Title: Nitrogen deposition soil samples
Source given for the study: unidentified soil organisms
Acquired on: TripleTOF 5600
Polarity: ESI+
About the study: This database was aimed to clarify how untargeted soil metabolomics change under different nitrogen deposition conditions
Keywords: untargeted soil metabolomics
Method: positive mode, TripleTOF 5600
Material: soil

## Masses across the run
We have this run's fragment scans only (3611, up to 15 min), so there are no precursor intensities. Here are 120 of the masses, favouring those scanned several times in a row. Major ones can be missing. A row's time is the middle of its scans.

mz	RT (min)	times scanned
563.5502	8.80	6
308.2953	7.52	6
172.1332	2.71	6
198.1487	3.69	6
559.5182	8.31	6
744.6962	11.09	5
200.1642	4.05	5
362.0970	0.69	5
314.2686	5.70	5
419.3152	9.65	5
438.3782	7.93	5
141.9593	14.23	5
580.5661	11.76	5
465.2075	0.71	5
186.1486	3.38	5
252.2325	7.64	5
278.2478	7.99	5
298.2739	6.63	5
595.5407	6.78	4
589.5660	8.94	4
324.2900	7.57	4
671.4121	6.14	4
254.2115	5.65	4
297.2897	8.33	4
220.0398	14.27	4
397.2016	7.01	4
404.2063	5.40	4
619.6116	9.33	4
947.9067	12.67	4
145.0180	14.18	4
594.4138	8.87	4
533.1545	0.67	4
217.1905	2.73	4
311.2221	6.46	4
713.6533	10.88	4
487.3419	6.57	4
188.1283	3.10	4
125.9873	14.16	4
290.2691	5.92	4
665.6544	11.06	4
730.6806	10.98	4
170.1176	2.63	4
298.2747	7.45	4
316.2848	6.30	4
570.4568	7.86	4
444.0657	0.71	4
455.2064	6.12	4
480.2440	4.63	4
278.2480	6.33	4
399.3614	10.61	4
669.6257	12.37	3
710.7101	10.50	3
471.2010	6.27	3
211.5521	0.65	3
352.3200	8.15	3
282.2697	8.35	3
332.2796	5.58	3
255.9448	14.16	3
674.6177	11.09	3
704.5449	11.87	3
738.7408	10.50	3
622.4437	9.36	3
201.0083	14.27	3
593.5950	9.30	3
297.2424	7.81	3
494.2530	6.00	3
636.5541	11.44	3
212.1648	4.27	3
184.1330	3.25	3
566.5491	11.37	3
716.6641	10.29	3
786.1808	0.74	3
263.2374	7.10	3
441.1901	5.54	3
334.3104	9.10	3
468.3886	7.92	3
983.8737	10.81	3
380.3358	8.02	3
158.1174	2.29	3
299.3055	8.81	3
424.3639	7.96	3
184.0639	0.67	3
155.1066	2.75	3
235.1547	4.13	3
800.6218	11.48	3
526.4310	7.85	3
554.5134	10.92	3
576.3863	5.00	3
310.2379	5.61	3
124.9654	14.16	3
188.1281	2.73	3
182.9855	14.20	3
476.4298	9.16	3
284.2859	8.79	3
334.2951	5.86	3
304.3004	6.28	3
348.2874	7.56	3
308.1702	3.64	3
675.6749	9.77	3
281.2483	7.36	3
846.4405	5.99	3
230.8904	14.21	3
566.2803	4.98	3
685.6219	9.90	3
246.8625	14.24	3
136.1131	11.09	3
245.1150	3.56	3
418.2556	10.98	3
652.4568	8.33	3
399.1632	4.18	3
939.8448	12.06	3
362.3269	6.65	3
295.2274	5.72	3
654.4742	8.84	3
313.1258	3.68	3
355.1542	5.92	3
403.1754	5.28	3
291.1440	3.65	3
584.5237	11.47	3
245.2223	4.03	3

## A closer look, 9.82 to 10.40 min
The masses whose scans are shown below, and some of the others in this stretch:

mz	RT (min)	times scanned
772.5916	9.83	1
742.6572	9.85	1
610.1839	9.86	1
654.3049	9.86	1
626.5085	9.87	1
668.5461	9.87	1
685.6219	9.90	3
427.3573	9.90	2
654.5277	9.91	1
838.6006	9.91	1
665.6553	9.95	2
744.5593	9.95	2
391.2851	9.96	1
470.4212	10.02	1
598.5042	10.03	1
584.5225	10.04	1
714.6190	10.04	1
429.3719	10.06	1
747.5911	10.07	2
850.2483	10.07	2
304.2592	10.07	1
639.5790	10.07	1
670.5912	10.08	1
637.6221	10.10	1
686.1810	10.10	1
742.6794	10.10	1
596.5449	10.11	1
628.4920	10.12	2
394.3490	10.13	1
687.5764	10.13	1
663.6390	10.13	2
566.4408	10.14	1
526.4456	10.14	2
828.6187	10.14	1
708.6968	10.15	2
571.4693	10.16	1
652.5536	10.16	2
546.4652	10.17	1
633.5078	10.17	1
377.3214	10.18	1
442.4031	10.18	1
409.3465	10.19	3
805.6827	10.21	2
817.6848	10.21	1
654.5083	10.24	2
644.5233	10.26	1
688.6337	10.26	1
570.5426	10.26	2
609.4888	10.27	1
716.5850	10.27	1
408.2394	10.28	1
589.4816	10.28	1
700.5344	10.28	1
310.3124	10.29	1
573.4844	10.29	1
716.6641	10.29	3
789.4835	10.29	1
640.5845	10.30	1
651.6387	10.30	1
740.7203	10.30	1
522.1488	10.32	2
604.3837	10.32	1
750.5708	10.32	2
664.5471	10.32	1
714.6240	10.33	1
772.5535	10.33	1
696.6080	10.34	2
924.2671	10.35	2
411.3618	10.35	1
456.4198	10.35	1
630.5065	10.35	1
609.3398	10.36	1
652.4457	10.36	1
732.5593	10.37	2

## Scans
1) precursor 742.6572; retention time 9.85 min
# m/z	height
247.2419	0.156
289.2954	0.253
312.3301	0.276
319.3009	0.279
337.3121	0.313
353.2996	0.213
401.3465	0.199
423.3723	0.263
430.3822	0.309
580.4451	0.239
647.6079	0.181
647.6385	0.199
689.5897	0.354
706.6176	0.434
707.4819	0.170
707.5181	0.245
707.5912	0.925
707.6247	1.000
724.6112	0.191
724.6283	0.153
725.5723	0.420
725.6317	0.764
Losses from the precursor: NH3 to 725.6317, H2O + NH3 to 707.6247. No formula scored well. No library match.

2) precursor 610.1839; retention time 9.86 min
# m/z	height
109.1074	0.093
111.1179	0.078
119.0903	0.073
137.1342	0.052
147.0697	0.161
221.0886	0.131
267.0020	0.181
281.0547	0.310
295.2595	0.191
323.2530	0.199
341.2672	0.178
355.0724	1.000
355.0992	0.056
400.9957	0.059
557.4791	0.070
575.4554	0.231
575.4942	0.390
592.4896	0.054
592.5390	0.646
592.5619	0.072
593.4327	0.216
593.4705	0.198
Fragments with one fitting formula: 137.1342 C10H17+, 111.1179 C8H15+. No formula scored well. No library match.

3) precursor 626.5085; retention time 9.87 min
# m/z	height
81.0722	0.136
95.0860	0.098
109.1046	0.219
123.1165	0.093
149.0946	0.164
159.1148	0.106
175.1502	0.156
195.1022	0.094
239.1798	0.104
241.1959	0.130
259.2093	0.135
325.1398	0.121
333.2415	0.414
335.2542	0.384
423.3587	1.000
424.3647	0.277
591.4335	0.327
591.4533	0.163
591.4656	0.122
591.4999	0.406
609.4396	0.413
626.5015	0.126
Fragments with one fitting formula: 95.0860 C7H11+. No formula scored well. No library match.

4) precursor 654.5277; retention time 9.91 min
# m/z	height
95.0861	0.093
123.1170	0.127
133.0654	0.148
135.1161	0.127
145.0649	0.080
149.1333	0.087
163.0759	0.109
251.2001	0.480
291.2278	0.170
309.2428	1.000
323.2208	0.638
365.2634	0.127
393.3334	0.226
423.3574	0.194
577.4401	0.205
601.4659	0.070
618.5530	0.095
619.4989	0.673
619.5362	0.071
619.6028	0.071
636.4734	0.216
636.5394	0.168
Fragments with one fitting formula: 149.1333 C11H17+, 95.0861 C7H11+. No formula scored well. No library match.

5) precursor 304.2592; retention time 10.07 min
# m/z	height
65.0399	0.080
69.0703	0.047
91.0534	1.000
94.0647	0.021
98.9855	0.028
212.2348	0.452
Ion formula probably C18H35NNaO+. This ion alone may not settle the call. (p = 0.61).
Fragment ions:
  65.0399 C5H5+
  69.0703 C5H9+

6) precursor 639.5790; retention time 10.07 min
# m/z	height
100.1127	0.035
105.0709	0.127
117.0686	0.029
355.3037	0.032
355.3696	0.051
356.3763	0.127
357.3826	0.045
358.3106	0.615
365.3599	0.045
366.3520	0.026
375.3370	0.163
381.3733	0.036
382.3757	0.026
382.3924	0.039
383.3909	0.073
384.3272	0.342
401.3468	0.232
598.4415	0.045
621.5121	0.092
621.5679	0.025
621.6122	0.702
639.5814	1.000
Ion formula probably C42H75N2O2+. This ion alone may not settle the call. (p = 0.73).
Fragment ions:
  100.1127 C6H14N+
  105.0709 C8H9+
  117.0686 C9H9+
  355.3037 C25H39O+
  355.3696 C22H47N2O+
  358.3106 C24H40NO+
  375.3370 C24H43N2O+
  381.3733 C25H49O2+
  383.3909 C25H51O2+
  384.3272 C26H42NO+
  639.5814 C42H75N2O2+ precursor

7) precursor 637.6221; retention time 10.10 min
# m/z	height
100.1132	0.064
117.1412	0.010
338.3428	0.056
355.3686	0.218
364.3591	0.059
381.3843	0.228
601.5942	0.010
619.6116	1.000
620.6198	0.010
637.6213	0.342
Ion formula C40H81N2O3+; adduct and structure open. (p = 1.00). Class: Fatty Acyls.
Fragment ions:
  100.1132 C6H14N+
  338.3428 C22H44NO+
  355.3686 C22H47N2O+
  364.3591 C24H46NO+
  381.3843 C24H49N2O+
  619.6116 C40H79N2O2+ (loss of H2O)
  637.6213 C40H81N2O3+ precursor

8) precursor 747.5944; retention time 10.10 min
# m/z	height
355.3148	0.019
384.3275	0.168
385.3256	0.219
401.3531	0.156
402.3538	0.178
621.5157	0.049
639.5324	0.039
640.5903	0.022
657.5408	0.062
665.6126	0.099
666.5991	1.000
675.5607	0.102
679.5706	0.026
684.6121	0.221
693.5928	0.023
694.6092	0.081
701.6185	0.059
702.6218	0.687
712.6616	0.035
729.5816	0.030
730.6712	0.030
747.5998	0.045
Tentative formulas, best first: C41H84N2O7P+ 0.34. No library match.

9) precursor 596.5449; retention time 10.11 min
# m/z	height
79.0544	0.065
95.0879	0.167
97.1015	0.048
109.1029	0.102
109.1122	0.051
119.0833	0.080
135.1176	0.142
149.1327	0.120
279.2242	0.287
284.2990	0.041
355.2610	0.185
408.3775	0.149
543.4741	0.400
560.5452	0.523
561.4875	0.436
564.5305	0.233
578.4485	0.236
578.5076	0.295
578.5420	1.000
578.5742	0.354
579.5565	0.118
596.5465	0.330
Fragments with one fitting formula: 135.1176 C10H15+, 109.1029 C8H13+. No formula scored well. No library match.

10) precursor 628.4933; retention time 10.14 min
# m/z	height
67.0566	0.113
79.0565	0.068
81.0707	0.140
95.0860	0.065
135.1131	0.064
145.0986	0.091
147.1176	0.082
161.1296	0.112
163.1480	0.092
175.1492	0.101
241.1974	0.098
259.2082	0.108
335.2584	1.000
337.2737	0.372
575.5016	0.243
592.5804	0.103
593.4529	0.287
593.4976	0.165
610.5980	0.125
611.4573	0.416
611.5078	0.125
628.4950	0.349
Ion formula C39H66NO5+; adduct and structure open. (p = 1.00). Class: Glycerolipids.
Fragment ions:
  81.0707 C6H9+
  95.0860 C7H11+
  147.1176 C11H15+
  163.1480 C12H19+
  175.1492 C13H19+
  241.1974 C18H25+
  259.2082 C18H27O+
  335.2584 C21H35O3+
  337.2737 C21H37O3+
  593.4529 C39H61O4+ (loss of H2O + NH3)
  628.4950 C39H66NO5+ precursor

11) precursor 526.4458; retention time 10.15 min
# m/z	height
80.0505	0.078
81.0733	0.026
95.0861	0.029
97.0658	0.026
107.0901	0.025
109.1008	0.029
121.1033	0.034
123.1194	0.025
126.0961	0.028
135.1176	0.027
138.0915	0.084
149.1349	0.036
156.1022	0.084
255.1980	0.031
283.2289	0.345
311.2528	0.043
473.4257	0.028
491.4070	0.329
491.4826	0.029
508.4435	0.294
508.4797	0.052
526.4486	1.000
Ion formula probably C31H60NO5+. (p = 0.60).
Fragment ions:
  80.0505 C5H6N+
  95.0861 C7H11+
  97.0658 C6H9O+
  109.1008 C8H13+
  135.1176 C10H15+
  138.0915 C8H12NO+
  156.1022 C8H14NO2+
  255.1980 C15H27O3+
  283.2289 C17H31O3+
  491.4070 C31H55O4+ (loss of H2O + NH3)
  526.4486 C31H60NO5+ precursor

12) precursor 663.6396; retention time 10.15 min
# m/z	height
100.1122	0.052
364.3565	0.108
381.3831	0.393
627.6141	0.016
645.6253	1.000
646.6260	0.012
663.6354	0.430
Ion formula probably C42H83N2O3+. (p = 0.76). Class: Fatty Acyls.
Fragment ions:
  100.1122 C6H14N+
  364.3565 C24H46NO+
  381.3831 C24H49N2O+
  645.6253 C42H81N2O2+ (loss of H2O)
  663.6354 C42H83N2O3+ precursor

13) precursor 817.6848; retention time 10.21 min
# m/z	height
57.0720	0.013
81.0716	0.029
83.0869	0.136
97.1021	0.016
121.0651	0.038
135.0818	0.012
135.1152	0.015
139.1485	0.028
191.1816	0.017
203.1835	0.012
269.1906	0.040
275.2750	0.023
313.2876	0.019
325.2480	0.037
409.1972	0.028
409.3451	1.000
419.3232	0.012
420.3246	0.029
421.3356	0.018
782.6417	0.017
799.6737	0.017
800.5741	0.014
Ion formula C58H89O2+; adduct and structure open. (p = 0.93). Class: Steroids and steroid derivatives.
Fragment ions:
  83.0869 C6H11+
  269.1906 C19H25O+
  409.3451 C29H45O+

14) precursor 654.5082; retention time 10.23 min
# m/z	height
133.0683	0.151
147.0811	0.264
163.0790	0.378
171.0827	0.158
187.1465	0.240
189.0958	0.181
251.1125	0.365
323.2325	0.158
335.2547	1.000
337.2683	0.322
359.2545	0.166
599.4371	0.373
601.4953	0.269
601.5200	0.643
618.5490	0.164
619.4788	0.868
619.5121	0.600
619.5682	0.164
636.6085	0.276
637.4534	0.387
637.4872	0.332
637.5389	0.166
Level 3: DG 18:3_20:5 | C41H64O5 | [M+NH4]+.
Fragment ions:
  147.0811 C10H11O+
  619.4788 C41H63O4+ (loss of H2O + NH3)
  637.4872 C41H65O5+ (loss of NH3)

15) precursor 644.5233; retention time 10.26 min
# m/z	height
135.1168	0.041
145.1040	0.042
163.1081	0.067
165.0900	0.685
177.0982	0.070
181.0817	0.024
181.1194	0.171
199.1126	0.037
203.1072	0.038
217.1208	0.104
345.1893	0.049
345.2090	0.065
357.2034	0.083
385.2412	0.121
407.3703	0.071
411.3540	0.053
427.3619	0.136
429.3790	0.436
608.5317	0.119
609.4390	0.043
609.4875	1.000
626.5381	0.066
Ion formula C40H70NO5+; adduct and structure open. (p = 0.95). Class: Prenol lipids.
Fragment ions:
  135.1168 C10H15+
  165.0900 C10H13O2+
  217.1208 C14H17O2+
  345.2090 C21H29O4+
  407.3703 C30H47+
  427.3619 C29H47O2+
  609.4875 C40H65O4+ (loss of H2O + NH3)

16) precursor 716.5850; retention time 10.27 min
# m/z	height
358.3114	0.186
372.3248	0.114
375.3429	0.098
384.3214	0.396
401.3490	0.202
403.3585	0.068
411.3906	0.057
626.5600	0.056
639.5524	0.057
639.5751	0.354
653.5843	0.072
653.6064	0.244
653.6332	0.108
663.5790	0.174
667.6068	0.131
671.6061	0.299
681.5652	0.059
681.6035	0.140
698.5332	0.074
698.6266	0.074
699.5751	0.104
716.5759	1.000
Ion formula probably C42H79NNaO6+. This ion alone may not settle the call. (p = 0.79).
Fragment ions:
  384.3214 C24H43NNaO+
  639.5751 C41H76NaO3+ (loss of CH3NO3)
  716.5759 C42H79NNaO6+ precursor

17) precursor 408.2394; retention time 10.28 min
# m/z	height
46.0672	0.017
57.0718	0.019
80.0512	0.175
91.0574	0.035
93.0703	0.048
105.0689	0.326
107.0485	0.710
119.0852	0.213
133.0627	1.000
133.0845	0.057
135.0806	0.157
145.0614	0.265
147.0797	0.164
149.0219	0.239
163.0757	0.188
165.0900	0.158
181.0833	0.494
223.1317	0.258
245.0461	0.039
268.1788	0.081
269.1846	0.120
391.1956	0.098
Likely formula C22H30O6 ([M+NH4]+, ion C22H34NO6+). (p = 0.97).
Fragment ions:
  93.0703 C7H9+
  105.0689 C8H9+
  107.0485 C7H7O+
  119.0852 C9H11+
  135.0806 C9H11O+
  147.0797 C10H11O+
  163.0757 C10H11O2+
  165.0900 C10H13O2+
  223.1317 C13H19O3+ (loss of C9H15NO3)
  268.1788 C11H26NO6+ (loss of C11H8)

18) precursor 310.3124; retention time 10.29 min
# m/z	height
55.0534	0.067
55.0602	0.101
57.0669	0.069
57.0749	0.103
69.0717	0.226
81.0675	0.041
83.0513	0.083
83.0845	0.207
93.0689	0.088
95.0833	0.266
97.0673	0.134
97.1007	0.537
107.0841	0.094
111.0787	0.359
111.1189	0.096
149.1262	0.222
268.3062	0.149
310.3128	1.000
Ion formula probably C20H40NO+.

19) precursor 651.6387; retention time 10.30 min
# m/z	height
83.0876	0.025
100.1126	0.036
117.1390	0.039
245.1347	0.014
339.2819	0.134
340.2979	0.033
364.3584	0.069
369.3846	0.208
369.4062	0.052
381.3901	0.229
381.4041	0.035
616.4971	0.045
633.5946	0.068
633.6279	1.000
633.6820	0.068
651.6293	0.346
Likely formula C41H82N2O3 ([M+H]+, ion C41H83N2O3+). (p = 0.90). Class: Fatty Acyls.
Fragment ions:
  364.3584 C24H46NO+
  369.3846 C23H49N2O+
  369.4062 C25H53O+
  633.6279 C41H81N2O2+ (loss of H2O)

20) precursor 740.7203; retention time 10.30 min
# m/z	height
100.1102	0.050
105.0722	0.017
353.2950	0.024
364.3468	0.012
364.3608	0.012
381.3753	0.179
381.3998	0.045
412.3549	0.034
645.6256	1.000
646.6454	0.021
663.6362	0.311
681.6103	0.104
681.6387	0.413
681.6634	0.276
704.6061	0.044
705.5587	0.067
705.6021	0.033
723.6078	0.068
Tentative formulas, best first: C46H94NO5+ 0.23. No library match.

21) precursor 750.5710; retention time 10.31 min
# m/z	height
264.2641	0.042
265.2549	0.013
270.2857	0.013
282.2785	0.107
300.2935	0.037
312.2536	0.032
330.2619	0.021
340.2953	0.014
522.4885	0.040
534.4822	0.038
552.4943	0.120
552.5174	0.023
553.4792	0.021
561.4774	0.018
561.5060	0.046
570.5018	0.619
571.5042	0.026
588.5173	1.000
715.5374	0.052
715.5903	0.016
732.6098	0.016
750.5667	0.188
A weak lead: HexCer 34:0;O5, C40H79NO11, [M+H]+. (p = 0.80).
Fragment ions:
  282.2785 C18H36NO+
  552.4943 C34H66NO4+ (loss of C6H14O7)
  561.5060 C33H69O6+ (loss of C7H11NO5)
  588.5173 C34H70NO6+ (loss of C6H10O5)
  715.5374 C40H75O10+ (loss of H2O + NH3)
  750.5667 C40H80NO11+ precursor

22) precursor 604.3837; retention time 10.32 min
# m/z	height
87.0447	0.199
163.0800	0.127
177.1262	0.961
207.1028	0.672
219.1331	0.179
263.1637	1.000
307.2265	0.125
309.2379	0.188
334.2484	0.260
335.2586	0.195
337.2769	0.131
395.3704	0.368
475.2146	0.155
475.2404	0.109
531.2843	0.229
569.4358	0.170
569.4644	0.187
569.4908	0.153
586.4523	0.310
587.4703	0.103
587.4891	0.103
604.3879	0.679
Tentatively Cc1cc(CCC(=O)OCCOCCOCCOC(=O)CCc2cc(C)c(O)c(C(C)(C)C)c2)cc(C(C)(C)C)c1O (C34H50O8, [M+NH4]+). (p = 0.52). Class: Benzene and substituted derivatives.
Fragment ions:
  87.0447 C4H7O2+
  177.1262 C12H17O+
  207.1028 C12H15O3+
  263.1637 C16H23O3+
  307.2265 C19H31O3+
  335.2586 C21H35O3+
  395.3704 C29H47+
  604.3879 C34H54NO8+ precursor
Chance of each structure for C34H50O8 [M+NH4]+:
  0.52 Cc1cc(CCC(=O)OCCOCCOCCOC(=O)CCc2cc(C)c(O)c(C(C)(C)C)c2)cc(C(C)(C)C)c1O
  0.48 not listed

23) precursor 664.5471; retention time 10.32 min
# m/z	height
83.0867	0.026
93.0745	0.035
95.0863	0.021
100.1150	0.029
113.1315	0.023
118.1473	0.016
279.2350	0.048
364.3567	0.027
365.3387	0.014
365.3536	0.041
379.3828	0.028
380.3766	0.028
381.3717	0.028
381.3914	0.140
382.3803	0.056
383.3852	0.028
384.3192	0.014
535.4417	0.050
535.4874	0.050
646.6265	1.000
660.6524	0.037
Ion formula probably C38H75NNaO6+. This ion alone may not settle the call. Much of the strong signal is not assigned to this ion.

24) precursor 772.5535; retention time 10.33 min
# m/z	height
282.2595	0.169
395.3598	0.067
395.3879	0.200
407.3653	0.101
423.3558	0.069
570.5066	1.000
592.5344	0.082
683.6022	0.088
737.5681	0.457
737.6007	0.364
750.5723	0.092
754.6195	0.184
Comes out with scan 21, and the two masses fit one molecule, C40H79NO11, as [M+H]+ there and [M+Na]+ here. A weak lead: HexCer 34:0;O5, C40H79NO11, [M+Na]+. This ion alone may not settle the call. (p = 0.75).
Fragment ions:
  395.3879 C26H51O2+
  570.5066 C34H68NO5+

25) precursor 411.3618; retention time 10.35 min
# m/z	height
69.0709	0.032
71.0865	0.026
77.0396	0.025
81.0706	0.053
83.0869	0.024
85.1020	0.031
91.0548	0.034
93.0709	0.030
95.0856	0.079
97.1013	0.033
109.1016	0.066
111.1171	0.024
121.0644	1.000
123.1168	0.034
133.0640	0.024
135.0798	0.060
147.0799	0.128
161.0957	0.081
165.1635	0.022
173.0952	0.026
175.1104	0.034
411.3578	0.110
Ion formula C29H47O+; adduct and structure open. (p = 1.00).
Fragment ions:
  81.0706 C6H9+
  95.0856 C7H11+
  109.1016 C8H13+
  121.0644 C8H9O+
  135.0798 C9H11O+
  147.0799 C10H11O+
  161.0957 C11H13O+
Chance of each structure for C29H46O [M+H]+:
  0.40 stigmast-1,4-dien-3-one, CCC(CCC(C)C1CCC2C3CCC4=CC(=O)C=CC4(C)C3CCC12C)C(C)C
  0.04 5DFB5B8A-B23B-476A-A16D-E3081D5A7195, CCC(CCC(C)C1CCC2C3CCC4=CC=CC(=O)C4(C)C3CCC12C)C(C)C
  0.56 not listed

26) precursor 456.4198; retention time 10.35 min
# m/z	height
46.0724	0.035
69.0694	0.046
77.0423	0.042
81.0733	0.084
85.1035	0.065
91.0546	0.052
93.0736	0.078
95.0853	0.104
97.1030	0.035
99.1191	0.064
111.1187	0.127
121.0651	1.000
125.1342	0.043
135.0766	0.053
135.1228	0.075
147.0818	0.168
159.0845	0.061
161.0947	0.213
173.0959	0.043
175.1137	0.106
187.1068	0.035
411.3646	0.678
Ion formula C31H54NO+; adduct and structure open. (p = 0.97).
Fragment ions:
  69.0694 C5H9+
  91.0546 C7H7+
  95.0853 C7H11+
  111.1187 C8H15+
  121.0651 C8H9O+
  125.1342 C9H17+
  147.0818 C10H11O+
  173.0959 C12H13O+
  175.1137 C12H15O+
  411.3646 C29H47O+ (loss of C2H7N)

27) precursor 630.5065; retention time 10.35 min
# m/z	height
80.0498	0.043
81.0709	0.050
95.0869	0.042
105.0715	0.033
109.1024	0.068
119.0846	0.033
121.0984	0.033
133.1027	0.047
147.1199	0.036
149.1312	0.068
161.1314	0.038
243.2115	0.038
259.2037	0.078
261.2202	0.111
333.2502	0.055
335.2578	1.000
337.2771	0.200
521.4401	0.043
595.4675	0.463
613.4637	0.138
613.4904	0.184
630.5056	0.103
[M+NH4]+ of DG 18:3_18:3, C39H64O5 (rule-based lipid annotation).
Fragment ions:
  80.0498 C5H6N+
  81.0709 C6H9+
  95.0869 C7H11+
  109.1024 C8H13+
  133.1027 C10H13+
  149.1312 C11H17+
  259.2037 C18H27O+
  261.2202 C18H29O+
  335.2578 C21H35O3+
  521.4401 C36H57O2+
  595.4675 C39H63O4+ (loss of H2O + NH3)
  613.4904 C39H65O5+ (loss of NH3)
  630.5056 C39H68NO5+ precursor

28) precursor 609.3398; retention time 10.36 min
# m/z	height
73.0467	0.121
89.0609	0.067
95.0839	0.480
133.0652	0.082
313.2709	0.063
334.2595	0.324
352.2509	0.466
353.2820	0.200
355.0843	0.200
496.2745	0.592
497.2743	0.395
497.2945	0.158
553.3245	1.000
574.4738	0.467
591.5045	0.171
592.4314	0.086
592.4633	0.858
Appears at about the same time as scan 22, and the two masses fit one molecule, C34H50O8, as [M+NH4]+ there and [M+Na]+ here. The ion is then C34H50NaO8+.

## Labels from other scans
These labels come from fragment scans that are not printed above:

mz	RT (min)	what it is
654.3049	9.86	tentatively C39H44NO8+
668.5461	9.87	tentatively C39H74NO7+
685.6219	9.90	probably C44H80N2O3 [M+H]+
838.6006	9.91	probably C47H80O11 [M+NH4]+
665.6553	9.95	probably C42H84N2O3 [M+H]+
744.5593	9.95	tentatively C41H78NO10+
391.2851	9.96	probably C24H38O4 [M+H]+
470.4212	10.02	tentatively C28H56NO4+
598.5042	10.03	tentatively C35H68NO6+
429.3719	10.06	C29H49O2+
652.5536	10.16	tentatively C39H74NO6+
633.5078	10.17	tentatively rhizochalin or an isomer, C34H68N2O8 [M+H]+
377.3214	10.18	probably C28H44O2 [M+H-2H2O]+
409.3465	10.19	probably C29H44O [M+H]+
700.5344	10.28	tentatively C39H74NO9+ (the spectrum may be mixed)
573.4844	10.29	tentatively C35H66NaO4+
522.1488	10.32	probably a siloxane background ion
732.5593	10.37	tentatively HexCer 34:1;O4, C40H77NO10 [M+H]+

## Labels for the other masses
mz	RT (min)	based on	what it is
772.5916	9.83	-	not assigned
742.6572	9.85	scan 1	not assigned
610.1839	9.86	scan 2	not assigned
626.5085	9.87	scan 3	not assigned
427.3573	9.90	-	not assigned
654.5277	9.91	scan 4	not assigned
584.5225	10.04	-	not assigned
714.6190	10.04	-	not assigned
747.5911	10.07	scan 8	not assigned
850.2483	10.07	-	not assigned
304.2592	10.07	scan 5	tentatively C18H35NNaO+
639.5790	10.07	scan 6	tentatively C42H75N2O2+
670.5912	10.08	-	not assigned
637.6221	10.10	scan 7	C40H81N2O3+
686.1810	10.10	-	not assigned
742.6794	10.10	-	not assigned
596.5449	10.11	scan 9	not assigned
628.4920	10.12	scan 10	C39H66NO5+
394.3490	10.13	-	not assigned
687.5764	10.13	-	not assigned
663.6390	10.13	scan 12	tentatively C42H83N2O3+
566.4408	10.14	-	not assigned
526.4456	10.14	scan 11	tentatively C31H60NO5+
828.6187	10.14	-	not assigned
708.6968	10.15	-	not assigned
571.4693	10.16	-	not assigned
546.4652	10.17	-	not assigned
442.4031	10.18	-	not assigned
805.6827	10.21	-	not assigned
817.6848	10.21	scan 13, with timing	probably [2M+H]+ of the molecule that gives 409.3465 (C29H44O)
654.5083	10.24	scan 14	DG 18:3_20:5, C41H64O5 [M+NH4]+
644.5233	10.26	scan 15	C40H70NO5+
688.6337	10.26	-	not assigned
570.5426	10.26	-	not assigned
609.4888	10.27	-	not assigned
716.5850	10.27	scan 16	tentatively C42H79NNaO6+
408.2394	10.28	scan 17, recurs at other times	probably C22H30O6 [M+NH4]+ (perhaps background, or a peak's tail)
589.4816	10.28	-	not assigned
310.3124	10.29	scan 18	tentatively C20H40NO+
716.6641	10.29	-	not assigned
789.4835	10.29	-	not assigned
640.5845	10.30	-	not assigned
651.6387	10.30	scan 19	probably C41H82N2O3 [M+H]+
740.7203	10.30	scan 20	not assigned
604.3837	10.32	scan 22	tentatively Cc1cc(CCC(=O)OCCOCCOCCOC(=O)CCc2cc(C)c(O)c(C(C)(C)C)c2)cc(C(C)(C)C)c1O, C34H50O8 [M+NH4]+, usually a lab contaminant
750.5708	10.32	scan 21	tentatively HexCer 34:0;O5, C40H79NO11 [M+H]+
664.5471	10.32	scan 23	tentatively C38H75NNaO6+ (the spectrum may be mixed)
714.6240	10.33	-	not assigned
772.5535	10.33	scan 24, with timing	probably [M+Na]+ of the molecule that gives 750.5708 (tentatively HexCer 34:0;O5)
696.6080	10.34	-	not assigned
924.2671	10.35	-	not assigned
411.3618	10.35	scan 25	C29H47O+
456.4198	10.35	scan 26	C31H54NO+
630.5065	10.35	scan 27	DG 18:3_18:3, C39H64O5 [M+NH4]+
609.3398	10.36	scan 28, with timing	probably [M+Na]+ of the molecule that gives 604.3837 (C34H50O8), usually a lab contaminant
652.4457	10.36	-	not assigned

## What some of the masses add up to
- At 10.19 min, 2 masses probably come from one molecule, C29H44O: 409.3465 [M+H]+ and 817.6848 [2M+H]+.
- At 10.32 min, 2 masses probably come from one molecule, tentatively Cc1cc(CCC(=O)OCCOCCOCCOC(=O)CCc2cc(C)c(O)c(C(C)(C)C)c2)cc(C(C)(C)C)c1O (C34H50O8), usually a lab contaminant: 604.3837 [M+NH4]+ and 609.3398 [M+Na]+.
- At 10.32 min, 2 masses probably come from one molecule, tentatively HexCer 34:0;O5 (C40H79NO11): 750.5708 [M+H]+ and 772.5535 [M+Na]+.